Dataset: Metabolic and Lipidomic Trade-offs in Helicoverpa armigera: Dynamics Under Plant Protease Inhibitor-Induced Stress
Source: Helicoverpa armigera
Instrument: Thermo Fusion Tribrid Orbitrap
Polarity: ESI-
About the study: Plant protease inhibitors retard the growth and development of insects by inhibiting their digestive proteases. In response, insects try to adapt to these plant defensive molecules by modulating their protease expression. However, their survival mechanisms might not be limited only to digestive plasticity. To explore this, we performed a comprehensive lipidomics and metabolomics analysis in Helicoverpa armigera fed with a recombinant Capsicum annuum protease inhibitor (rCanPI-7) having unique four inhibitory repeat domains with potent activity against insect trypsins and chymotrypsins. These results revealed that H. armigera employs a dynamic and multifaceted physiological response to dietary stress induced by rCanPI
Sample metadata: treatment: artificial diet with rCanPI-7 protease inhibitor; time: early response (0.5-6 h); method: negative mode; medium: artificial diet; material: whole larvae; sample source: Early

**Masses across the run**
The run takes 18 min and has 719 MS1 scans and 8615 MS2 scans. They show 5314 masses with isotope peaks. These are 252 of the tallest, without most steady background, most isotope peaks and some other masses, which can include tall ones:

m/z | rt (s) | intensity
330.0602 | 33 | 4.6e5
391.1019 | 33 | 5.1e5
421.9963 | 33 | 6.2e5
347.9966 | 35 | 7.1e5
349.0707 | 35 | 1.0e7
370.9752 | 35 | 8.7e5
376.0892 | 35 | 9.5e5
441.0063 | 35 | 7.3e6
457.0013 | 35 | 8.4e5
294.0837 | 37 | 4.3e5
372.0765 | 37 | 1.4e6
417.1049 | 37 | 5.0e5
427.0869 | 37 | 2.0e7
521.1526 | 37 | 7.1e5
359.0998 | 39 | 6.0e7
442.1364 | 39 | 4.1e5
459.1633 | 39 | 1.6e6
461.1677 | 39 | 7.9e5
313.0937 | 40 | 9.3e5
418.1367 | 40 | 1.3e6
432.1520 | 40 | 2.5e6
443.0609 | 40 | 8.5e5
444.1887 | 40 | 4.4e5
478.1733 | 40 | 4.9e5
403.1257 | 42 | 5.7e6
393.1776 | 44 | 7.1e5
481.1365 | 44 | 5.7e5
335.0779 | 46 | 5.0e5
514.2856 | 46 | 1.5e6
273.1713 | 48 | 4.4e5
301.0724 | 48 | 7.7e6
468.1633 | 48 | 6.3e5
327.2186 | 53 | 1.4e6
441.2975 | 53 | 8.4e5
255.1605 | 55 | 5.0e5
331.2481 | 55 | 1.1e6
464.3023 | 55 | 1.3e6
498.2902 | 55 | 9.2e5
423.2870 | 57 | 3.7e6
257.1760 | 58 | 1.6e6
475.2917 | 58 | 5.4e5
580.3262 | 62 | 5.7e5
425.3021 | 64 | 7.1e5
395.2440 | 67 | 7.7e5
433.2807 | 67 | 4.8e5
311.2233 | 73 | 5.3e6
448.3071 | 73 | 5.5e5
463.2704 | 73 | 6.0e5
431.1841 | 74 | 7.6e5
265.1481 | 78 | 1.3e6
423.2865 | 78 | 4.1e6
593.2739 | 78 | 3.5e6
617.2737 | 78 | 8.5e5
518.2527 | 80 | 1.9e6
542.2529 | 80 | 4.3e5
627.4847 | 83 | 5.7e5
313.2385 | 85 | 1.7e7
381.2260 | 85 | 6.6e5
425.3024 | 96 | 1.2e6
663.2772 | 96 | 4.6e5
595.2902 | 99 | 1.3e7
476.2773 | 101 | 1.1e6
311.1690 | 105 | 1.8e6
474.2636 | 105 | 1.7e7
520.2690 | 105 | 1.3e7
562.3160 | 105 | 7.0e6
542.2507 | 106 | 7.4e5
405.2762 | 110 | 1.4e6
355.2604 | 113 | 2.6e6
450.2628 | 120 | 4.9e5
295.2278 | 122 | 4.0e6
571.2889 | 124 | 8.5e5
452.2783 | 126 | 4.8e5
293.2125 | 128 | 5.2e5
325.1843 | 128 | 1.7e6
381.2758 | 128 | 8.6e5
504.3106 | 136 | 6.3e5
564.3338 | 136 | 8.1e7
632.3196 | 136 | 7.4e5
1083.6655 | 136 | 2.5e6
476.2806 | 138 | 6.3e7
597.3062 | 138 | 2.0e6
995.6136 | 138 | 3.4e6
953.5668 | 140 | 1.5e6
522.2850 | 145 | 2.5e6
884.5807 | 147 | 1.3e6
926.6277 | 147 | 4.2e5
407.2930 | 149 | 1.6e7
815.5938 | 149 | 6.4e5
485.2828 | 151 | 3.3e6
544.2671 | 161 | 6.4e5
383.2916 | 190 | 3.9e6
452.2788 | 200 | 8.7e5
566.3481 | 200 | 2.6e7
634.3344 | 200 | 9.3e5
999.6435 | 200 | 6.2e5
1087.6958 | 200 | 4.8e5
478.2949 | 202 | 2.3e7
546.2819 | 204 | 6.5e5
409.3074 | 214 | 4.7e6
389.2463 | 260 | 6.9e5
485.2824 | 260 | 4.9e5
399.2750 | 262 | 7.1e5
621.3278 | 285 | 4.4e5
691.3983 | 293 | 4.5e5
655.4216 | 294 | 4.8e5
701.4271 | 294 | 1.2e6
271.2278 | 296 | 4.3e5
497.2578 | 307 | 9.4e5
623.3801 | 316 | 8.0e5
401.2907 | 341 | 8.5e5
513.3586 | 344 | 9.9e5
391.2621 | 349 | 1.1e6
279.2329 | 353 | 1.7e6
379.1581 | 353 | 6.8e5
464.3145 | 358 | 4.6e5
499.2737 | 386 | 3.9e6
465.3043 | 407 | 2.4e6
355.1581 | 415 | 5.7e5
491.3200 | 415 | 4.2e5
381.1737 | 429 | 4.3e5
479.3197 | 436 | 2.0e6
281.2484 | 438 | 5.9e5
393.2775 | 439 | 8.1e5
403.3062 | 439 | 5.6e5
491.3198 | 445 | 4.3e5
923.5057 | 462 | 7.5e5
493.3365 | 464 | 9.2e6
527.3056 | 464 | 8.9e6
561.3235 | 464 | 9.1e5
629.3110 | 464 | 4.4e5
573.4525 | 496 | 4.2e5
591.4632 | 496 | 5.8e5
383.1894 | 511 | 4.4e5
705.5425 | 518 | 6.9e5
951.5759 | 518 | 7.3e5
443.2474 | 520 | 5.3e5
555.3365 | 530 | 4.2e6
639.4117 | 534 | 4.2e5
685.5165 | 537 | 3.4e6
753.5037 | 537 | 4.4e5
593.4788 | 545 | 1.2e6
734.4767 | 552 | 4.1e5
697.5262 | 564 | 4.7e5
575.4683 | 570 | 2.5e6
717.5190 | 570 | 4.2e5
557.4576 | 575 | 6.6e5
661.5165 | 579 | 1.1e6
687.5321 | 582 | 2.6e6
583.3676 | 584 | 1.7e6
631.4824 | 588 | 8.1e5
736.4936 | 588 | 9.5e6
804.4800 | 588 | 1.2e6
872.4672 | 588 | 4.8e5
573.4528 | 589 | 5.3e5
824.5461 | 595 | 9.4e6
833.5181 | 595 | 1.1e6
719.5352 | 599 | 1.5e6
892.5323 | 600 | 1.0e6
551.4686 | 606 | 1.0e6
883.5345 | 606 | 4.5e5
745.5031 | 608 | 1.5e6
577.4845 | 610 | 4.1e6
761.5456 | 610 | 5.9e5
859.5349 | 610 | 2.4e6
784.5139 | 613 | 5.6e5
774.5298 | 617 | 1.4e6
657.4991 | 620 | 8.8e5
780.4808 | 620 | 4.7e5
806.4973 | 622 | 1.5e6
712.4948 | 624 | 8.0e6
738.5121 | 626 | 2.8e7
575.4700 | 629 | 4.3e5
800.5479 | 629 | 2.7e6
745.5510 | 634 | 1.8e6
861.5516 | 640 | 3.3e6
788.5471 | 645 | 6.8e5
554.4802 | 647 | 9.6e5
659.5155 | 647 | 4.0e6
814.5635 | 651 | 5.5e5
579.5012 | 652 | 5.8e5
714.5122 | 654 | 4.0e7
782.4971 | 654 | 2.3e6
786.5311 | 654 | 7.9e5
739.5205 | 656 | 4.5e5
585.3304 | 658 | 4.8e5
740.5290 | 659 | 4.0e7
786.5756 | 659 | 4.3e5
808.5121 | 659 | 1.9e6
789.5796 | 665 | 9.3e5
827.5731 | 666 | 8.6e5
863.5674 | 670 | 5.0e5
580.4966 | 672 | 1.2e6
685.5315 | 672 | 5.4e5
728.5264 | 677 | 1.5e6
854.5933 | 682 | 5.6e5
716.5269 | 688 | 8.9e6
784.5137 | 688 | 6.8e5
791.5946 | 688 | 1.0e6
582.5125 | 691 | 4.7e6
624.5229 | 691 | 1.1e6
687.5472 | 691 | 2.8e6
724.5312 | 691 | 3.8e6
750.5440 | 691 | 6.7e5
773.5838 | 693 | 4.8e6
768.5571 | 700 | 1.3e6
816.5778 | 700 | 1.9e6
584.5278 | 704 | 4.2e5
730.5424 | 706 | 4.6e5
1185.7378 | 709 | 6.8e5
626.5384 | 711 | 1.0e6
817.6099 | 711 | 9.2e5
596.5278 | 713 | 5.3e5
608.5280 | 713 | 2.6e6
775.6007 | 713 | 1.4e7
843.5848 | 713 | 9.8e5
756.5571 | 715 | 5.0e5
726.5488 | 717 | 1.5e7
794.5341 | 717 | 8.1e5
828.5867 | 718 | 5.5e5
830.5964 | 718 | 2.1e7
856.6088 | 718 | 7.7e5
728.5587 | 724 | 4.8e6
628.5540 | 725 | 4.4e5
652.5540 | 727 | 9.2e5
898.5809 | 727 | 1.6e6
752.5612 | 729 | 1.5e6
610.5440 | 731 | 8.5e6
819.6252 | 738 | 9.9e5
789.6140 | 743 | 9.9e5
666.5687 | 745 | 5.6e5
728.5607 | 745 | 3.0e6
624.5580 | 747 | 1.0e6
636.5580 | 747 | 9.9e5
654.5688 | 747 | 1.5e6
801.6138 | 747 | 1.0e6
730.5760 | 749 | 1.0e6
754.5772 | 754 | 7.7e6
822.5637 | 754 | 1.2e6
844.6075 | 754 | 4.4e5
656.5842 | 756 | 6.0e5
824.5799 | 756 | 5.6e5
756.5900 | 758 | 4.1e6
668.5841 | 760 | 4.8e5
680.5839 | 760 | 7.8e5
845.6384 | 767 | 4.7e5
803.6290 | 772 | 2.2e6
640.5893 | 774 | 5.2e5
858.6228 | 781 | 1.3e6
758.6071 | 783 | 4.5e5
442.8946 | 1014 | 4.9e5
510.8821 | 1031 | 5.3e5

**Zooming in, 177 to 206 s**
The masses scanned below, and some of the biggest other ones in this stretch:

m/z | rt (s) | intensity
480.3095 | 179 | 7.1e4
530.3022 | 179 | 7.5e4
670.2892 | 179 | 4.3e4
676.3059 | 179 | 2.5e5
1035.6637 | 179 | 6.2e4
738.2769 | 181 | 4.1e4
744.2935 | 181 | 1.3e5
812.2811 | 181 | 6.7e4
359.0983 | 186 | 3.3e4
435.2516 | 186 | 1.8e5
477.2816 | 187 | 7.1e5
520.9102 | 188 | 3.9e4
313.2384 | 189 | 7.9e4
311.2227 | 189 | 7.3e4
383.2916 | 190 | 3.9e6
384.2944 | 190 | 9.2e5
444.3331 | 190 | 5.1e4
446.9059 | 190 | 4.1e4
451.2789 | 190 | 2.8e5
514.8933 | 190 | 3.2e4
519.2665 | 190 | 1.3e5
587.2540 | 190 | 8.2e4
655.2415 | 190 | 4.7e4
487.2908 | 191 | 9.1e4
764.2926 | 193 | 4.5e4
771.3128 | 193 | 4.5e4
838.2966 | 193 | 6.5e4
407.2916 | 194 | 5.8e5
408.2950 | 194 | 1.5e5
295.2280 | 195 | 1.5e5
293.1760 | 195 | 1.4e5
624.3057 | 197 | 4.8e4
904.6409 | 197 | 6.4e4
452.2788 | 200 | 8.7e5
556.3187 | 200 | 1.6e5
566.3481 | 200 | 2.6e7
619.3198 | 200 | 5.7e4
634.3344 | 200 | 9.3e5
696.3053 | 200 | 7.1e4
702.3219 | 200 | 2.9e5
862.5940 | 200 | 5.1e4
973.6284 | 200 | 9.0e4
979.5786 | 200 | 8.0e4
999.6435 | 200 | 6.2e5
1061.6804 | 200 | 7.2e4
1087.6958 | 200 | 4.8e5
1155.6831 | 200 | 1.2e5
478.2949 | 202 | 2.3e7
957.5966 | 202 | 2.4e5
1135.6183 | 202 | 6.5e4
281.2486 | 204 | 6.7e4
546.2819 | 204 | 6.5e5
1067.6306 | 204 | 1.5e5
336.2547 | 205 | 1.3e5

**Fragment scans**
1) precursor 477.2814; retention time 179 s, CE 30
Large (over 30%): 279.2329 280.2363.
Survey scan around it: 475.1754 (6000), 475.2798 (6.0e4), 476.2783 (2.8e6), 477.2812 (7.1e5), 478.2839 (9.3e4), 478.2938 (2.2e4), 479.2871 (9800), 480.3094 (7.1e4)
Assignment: The ion is C23H43NO7P-. What was isolated is the M+1 isotope of that ion.

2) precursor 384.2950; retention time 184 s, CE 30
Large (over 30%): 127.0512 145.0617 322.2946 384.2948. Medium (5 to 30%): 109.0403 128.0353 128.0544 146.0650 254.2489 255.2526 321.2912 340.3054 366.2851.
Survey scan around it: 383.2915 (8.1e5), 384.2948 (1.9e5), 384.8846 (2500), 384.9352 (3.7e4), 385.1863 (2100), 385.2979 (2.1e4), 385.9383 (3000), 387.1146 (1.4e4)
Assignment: The ion is C21H39N2O4-. What was isolated is the M+1 isotope of that ion.

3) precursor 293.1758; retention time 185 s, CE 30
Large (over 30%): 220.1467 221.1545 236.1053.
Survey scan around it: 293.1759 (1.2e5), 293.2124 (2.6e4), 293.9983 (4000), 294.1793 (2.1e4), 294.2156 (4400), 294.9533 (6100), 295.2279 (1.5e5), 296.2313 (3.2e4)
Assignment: Formula candidates: C17H25O4-, score 0.83.

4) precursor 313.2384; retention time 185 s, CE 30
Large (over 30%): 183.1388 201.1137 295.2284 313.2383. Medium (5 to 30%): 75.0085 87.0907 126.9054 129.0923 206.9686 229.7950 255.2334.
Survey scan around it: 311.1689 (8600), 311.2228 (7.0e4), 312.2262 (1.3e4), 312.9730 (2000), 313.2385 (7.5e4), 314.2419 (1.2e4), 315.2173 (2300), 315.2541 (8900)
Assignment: Probably FA 18:1;O2, C18H34O4, as [M-H]-.
Fragment ions: m/z 313.2383 C18H33O4- (precursor); m/z 295.2284 C18H31O3-; m/z 255.2334 C16H31O2-; m/z 201.1137 C10H17O4-; m/z 183.1388 C11H19O2-; m/z 129.0923 C7H13O2-; m/z 75.0085 C2H3O3-

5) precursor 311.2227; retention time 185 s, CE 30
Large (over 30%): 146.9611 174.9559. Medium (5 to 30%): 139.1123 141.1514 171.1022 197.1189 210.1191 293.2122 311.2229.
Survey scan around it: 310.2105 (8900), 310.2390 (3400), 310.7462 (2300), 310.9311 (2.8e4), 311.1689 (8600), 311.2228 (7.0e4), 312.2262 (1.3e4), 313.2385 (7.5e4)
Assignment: Tentative composition C18H31O4-. May be an in-source fragment. Some main peaks are unassigned, so the spectrum may be mixed.

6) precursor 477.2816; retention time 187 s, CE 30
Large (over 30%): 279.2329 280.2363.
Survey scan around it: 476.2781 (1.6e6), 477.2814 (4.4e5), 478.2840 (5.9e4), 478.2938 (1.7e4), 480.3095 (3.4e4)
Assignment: The ion is C23H43NO7P-. What was isolated is the M+1 isotope of that ion.

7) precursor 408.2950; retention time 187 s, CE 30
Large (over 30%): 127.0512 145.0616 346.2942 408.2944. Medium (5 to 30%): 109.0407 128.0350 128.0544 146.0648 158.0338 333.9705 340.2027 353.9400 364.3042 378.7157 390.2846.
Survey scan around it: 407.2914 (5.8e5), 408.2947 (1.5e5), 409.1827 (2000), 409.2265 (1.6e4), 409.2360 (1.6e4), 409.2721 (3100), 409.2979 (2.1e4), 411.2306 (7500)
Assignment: Probably FA 18:2 amide of glutamine, C23H40N2O4, as [M-H]-. What was isolated is the M+1 isotope of that ion.

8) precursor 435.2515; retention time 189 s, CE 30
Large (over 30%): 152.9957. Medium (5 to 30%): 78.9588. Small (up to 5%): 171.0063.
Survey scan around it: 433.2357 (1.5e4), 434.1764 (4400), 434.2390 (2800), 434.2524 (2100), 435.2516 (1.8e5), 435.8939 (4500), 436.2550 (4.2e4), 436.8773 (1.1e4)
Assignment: [M-H]- of LPA 18:1, C21H41O7P; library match, given at the level the spectrum supports. The chain is known only by its carbons and double bonds. Class: lysophosphatidic acid.
Fragment ions: m/z 171.0063 C3H8O6P-; m/z 152.9957 C3H6O5P-; m/z 78.9588 O3P-

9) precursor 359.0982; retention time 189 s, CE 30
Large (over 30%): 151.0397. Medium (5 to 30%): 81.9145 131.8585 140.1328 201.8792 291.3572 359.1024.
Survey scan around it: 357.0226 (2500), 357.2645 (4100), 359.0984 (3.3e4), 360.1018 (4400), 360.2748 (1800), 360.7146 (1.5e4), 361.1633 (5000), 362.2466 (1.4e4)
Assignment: Tentative composition C15H19O10-.
Fragment ions: m/z 359.1024 C15H19O10- (precursor); m/z 151.0397 C8H7O3-

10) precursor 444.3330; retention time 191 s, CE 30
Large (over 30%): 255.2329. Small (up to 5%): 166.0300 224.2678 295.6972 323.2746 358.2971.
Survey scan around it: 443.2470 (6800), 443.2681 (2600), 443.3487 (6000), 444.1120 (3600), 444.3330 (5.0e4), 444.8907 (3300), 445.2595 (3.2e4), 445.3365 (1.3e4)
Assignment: The ion is C24H46NO6-.
Fragment ions: m/z 358.2971 C20H40NO4-; m/z 255.2329 C16H31O2-

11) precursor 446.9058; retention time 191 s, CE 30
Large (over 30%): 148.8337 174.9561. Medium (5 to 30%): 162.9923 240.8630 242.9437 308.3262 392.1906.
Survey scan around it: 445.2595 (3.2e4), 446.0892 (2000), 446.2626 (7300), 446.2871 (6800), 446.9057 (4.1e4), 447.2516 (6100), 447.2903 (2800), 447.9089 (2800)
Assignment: Likely inorganic or metal-containing ion.

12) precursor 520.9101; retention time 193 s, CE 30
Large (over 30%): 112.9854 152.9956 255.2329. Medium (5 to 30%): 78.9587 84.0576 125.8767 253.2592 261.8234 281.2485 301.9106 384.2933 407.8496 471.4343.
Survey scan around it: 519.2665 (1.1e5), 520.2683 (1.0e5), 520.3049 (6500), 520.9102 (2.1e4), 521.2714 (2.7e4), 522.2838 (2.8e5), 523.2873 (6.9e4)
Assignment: Likely inorganic or metal-containing ion. A better scan would help confirm this. The spectrum may be mixed.

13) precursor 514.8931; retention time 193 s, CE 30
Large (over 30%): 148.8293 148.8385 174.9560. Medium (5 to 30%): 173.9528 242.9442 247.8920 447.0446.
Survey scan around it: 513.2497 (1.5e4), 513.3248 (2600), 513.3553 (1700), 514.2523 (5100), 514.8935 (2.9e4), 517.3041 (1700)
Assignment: Likely inorganic or metal-containing ion.

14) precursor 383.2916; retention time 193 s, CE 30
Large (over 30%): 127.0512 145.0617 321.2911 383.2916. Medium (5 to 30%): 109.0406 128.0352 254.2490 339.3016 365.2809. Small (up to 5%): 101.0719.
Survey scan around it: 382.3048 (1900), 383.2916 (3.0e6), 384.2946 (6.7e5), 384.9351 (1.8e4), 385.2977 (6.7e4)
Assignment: The ion is C21H39N2O4-. Class: Carboxylic acids and derivatives.
Fragment ions: m/z 383.2916 C21H39N2O4- (precursor); m/z 365.2809 C21H37N2O3-; m/z 339.3016 C20H39N2O2-; m/z 321.2911 C20H37N2O-; m/z 254.2490 C16H32NO-; m/z 145.0617 C5H9N2O3-; m/z 128.0352 C5H6NO3-; m/z 127.0512 C5H7N2O2-; m/z 109.0406 C5H5N2O-; m/z 101.0719 C4H9N2O-

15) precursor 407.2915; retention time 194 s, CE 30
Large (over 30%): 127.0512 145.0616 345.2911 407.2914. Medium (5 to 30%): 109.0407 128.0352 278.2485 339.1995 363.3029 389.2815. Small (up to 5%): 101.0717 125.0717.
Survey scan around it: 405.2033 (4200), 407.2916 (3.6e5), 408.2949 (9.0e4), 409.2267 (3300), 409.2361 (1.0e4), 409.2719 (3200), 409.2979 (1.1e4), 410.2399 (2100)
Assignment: Likely formula C23H40N2O4 ([M-H]-, ion C23H39N2O4-).
Fragment ions: m/z 407.2914 C23H39N2O4- (precursor); m/z 389.2815 C23H37N2O3-; m/z 363.3029 C22H39N2O2-; m/z 345.2911 C22H37N2O-; m/z 278.2485 C18H32NO-; m/z 145.0616 C5H9N2O3-; m/z 128.0352 C5H6NO3-; m/z 127.0512 C5H7N2O2-; m/z 125.0717 C6H9N2O-; m/z 109.0407 C5H5N2O-; m/z 101.0717 C4H9N2O-

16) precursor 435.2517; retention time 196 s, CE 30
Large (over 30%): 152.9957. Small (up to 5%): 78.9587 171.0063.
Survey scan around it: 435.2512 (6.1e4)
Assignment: The ion is C21H40O7P-. Class: Glycerophospholipids. May be an in-source fragment.
Fragment ions: m/z 171.0063 C3H8O6P-; m/z 152.9957 C3H6O5P-; m/z 78.9587 O3P-

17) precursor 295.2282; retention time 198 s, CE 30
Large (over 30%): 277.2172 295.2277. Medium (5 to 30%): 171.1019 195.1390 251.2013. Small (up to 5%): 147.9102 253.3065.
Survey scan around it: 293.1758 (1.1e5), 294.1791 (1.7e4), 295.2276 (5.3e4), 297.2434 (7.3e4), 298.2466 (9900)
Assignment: The ion is C18H31O3-. Class: Fatty Acyls.
Fragment ions: m/z 295.2277 C18H31O3- (precursor); m/z 277.2172 C18H29O2-; m/z 251.2013 C16H27O2-; m/z 195.1390 C12H19O2-; m/z 171.1019 C9H15O3-

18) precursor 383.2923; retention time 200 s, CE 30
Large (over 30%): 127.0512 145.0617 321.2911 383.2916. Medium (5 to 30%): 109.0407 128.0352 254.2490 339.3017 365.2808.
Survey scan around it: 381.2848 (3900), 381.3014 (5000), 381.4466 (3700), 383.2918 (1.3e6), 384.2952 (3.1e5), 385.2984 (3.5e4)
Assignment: The ion is C21H39N2O4-. Class: Carboxylic acids and derivatives.
Fragment ions: m/z 383.2916 C21H39N2O4- (precursor); m/z 365.2808 C21H37N2O3-; m/z 339.3017 C20H39N2O2-; m/z 321.2911 C20H37N2O-; m/z 254.2490 C16H32NO-; m/z 145.0617 C5H9N2O3-; m/z 128.0352 C5H6NO3-; m/z 127.0512 C5H7N2O2-; m/z 109.0407 C5H5N2O-

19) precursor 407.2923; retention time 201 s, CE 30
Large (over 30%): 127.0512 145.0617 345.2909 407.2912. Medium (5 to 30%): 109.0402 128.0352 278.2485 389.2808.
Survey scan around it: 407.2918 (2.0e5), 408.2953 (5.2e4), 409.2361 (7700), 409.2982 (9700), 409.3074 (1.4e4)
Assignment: Likely formula C23H40N2O4 ([M-H]-, ion C23H39N2O4-). Class: Carboxylic acids and derivatives.
Fragment ions: m/z 407.2912 C23H39N2O4- (precursor); m/z 389.2808 C23H37N2O3-; m/z 345.2909 C22H37N2O-; m/z 278.2485 C18H32NO-; m/z 145.0617 C5H9N2O3-; m/z 128.0352 C5H6NO3-; m/z 127.0512 C5H7N2O2-; m/z 109.0402 C5H5N2O-

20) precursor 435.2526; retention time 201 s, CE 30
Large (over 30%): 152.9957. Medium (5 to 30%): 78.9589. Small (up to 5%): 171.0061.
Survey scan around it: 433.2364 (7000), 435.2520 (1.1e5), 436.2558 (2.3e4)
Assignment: The ion is C21H40O7P-. Class: Glycerophospholipids. May be an in-source fragment.
Fragment ions: m/z 171.0061 C3H8O6P-; m/z 152.9957 C3H6O5P-; m/z 78.9589 O3P-

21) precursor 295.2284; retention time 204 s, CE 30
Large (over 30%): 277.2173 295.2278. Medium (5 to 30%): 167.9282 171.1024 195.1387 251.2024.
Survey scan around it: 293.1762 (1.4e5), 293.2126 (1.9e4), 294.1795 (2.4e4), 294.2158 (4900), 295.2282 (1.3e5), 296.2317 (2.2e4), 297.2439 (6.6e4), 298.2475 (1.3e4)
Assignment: The ion is C18H31O3-. Class: Fatty Acyls.
Fragment ions: m/z 295.2278 C18H31O3- (precursor); m/z 277.2173 C18H29O2-; m/z 251.2024 C16H27O2-; m/z 195.1387 C12H19O2-; m/z 171.1024 C9H15O3-

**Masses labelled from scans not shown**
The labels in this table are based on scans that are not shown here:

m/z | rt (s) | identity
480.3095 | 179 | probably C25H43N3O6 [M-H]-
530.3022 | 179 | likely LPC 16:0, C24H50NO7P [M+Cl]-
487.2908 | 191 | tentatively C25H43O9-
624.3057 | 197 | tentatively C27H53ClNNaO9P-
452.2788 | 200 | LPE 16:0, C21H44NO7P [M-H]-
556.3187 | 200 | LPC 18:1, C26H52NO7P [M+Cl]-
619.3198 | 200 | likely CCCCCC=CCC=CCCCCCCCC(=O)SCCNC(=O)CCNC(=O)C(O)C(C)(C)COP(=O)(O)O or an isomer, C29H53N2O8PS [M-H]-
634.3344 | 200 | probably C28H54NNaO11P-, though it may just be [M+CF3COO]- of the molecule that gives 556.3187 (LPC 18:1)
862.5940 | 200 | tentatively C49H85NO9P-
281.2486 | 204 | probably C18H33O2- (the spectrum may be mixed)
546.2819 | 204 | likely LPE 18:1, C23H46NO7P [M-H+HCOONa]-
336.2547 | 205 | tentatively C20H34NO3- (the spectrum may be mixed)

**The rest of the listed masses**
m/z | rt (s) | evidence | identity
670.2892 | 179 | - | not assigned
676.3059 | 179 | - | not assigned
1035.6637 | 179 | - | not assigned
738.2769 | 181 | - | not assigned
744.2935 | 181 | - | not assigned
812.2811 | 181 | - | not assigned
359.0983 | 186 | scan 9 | tentatively C15H19O10-
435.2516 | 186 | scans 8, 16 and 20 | putatively LPA 18:1, C21H41O7P [M-H]-
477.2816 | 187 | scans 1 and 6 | perhaps an isotope peak of C23H43NO7P-
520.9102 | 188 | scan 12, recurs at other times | probably an inorganic or metal-containing ion (perhaps background, or a peak's tail)
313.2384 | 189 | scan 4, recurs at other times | likely FA 18:1;O2, C18H34O4 [M-H]- (perhaps background, or a peak's tail)
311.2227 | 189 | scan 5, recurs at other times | tentatively C18H31O4- (the spectrum may be mixed) (perhaps background, or a peak's tail)
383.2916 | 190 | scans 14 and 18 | C21H39N2O4-
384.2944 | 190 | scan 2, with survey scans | probably an isotope peak of 383.2916
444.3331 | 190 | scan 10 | C24H46NO6-
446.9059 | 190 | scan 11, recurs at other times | probably an inorganic or metal-containing ion (perhaps background, or a peak's tail)
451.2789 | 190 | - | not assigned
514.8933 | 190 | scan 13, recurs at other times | probably an inorganic or metal-containing ion (perhaps background, or a peak's tail)
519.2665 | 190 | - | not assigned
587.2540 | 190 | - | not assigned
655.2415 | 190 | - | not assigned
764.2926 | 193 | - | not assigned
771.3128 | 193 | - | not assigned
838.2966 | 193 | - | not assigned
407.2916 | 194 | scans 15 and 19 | probably C23H40N2O4 [M-H]-
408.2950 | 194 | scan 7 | perhaps an isotope peak of C23H39N2O4-
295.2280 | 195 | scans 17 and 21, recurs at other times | C18H31O3- (perhaps background, or a peak's tail)
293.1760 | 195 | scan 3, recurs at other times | not assigned (perhaps background, or a peak's tail)
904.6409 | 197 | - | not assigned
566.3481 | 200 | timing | probably [M+HCOO]- of the molecule that gives 556.3187 (LPC 18:1)
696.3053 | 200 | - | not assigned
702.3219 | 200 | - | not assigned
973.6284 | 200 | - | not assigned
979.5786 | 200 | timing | probably [2M+Na-2H]- of the molecule that gives 546.2819 (likely LPE 18:1)
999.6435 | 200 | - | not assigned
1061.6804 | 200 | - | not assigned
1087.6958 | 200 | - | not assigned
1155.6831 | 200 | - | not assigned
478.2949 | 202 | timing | probably [M-H]- of the molecule that gives 546.2819 (likely LPE 18:1)
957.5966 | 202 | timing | probably [2M-H]- of the molecule that gives 546.2819 (likely LPE 18:1)
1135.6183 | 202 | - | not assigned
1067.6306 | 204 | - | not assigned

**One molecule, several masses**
- At 200 s, 2 masses probably come from one molecule, LPC 18:1 (C26H52NO7P): 556.3187 [M+Cl]- and 566.3481 [M+HCOO]-.
- At 204 s, 4 masses probably come from one molecule, likely LPE 18:1 (C23H46NO7P): 546.2819 [M-H+HCOONa]-, 478.2949 [M-H]-, 957.5966 [2M-H]- and 979.5786 [2M+Na-2H]-.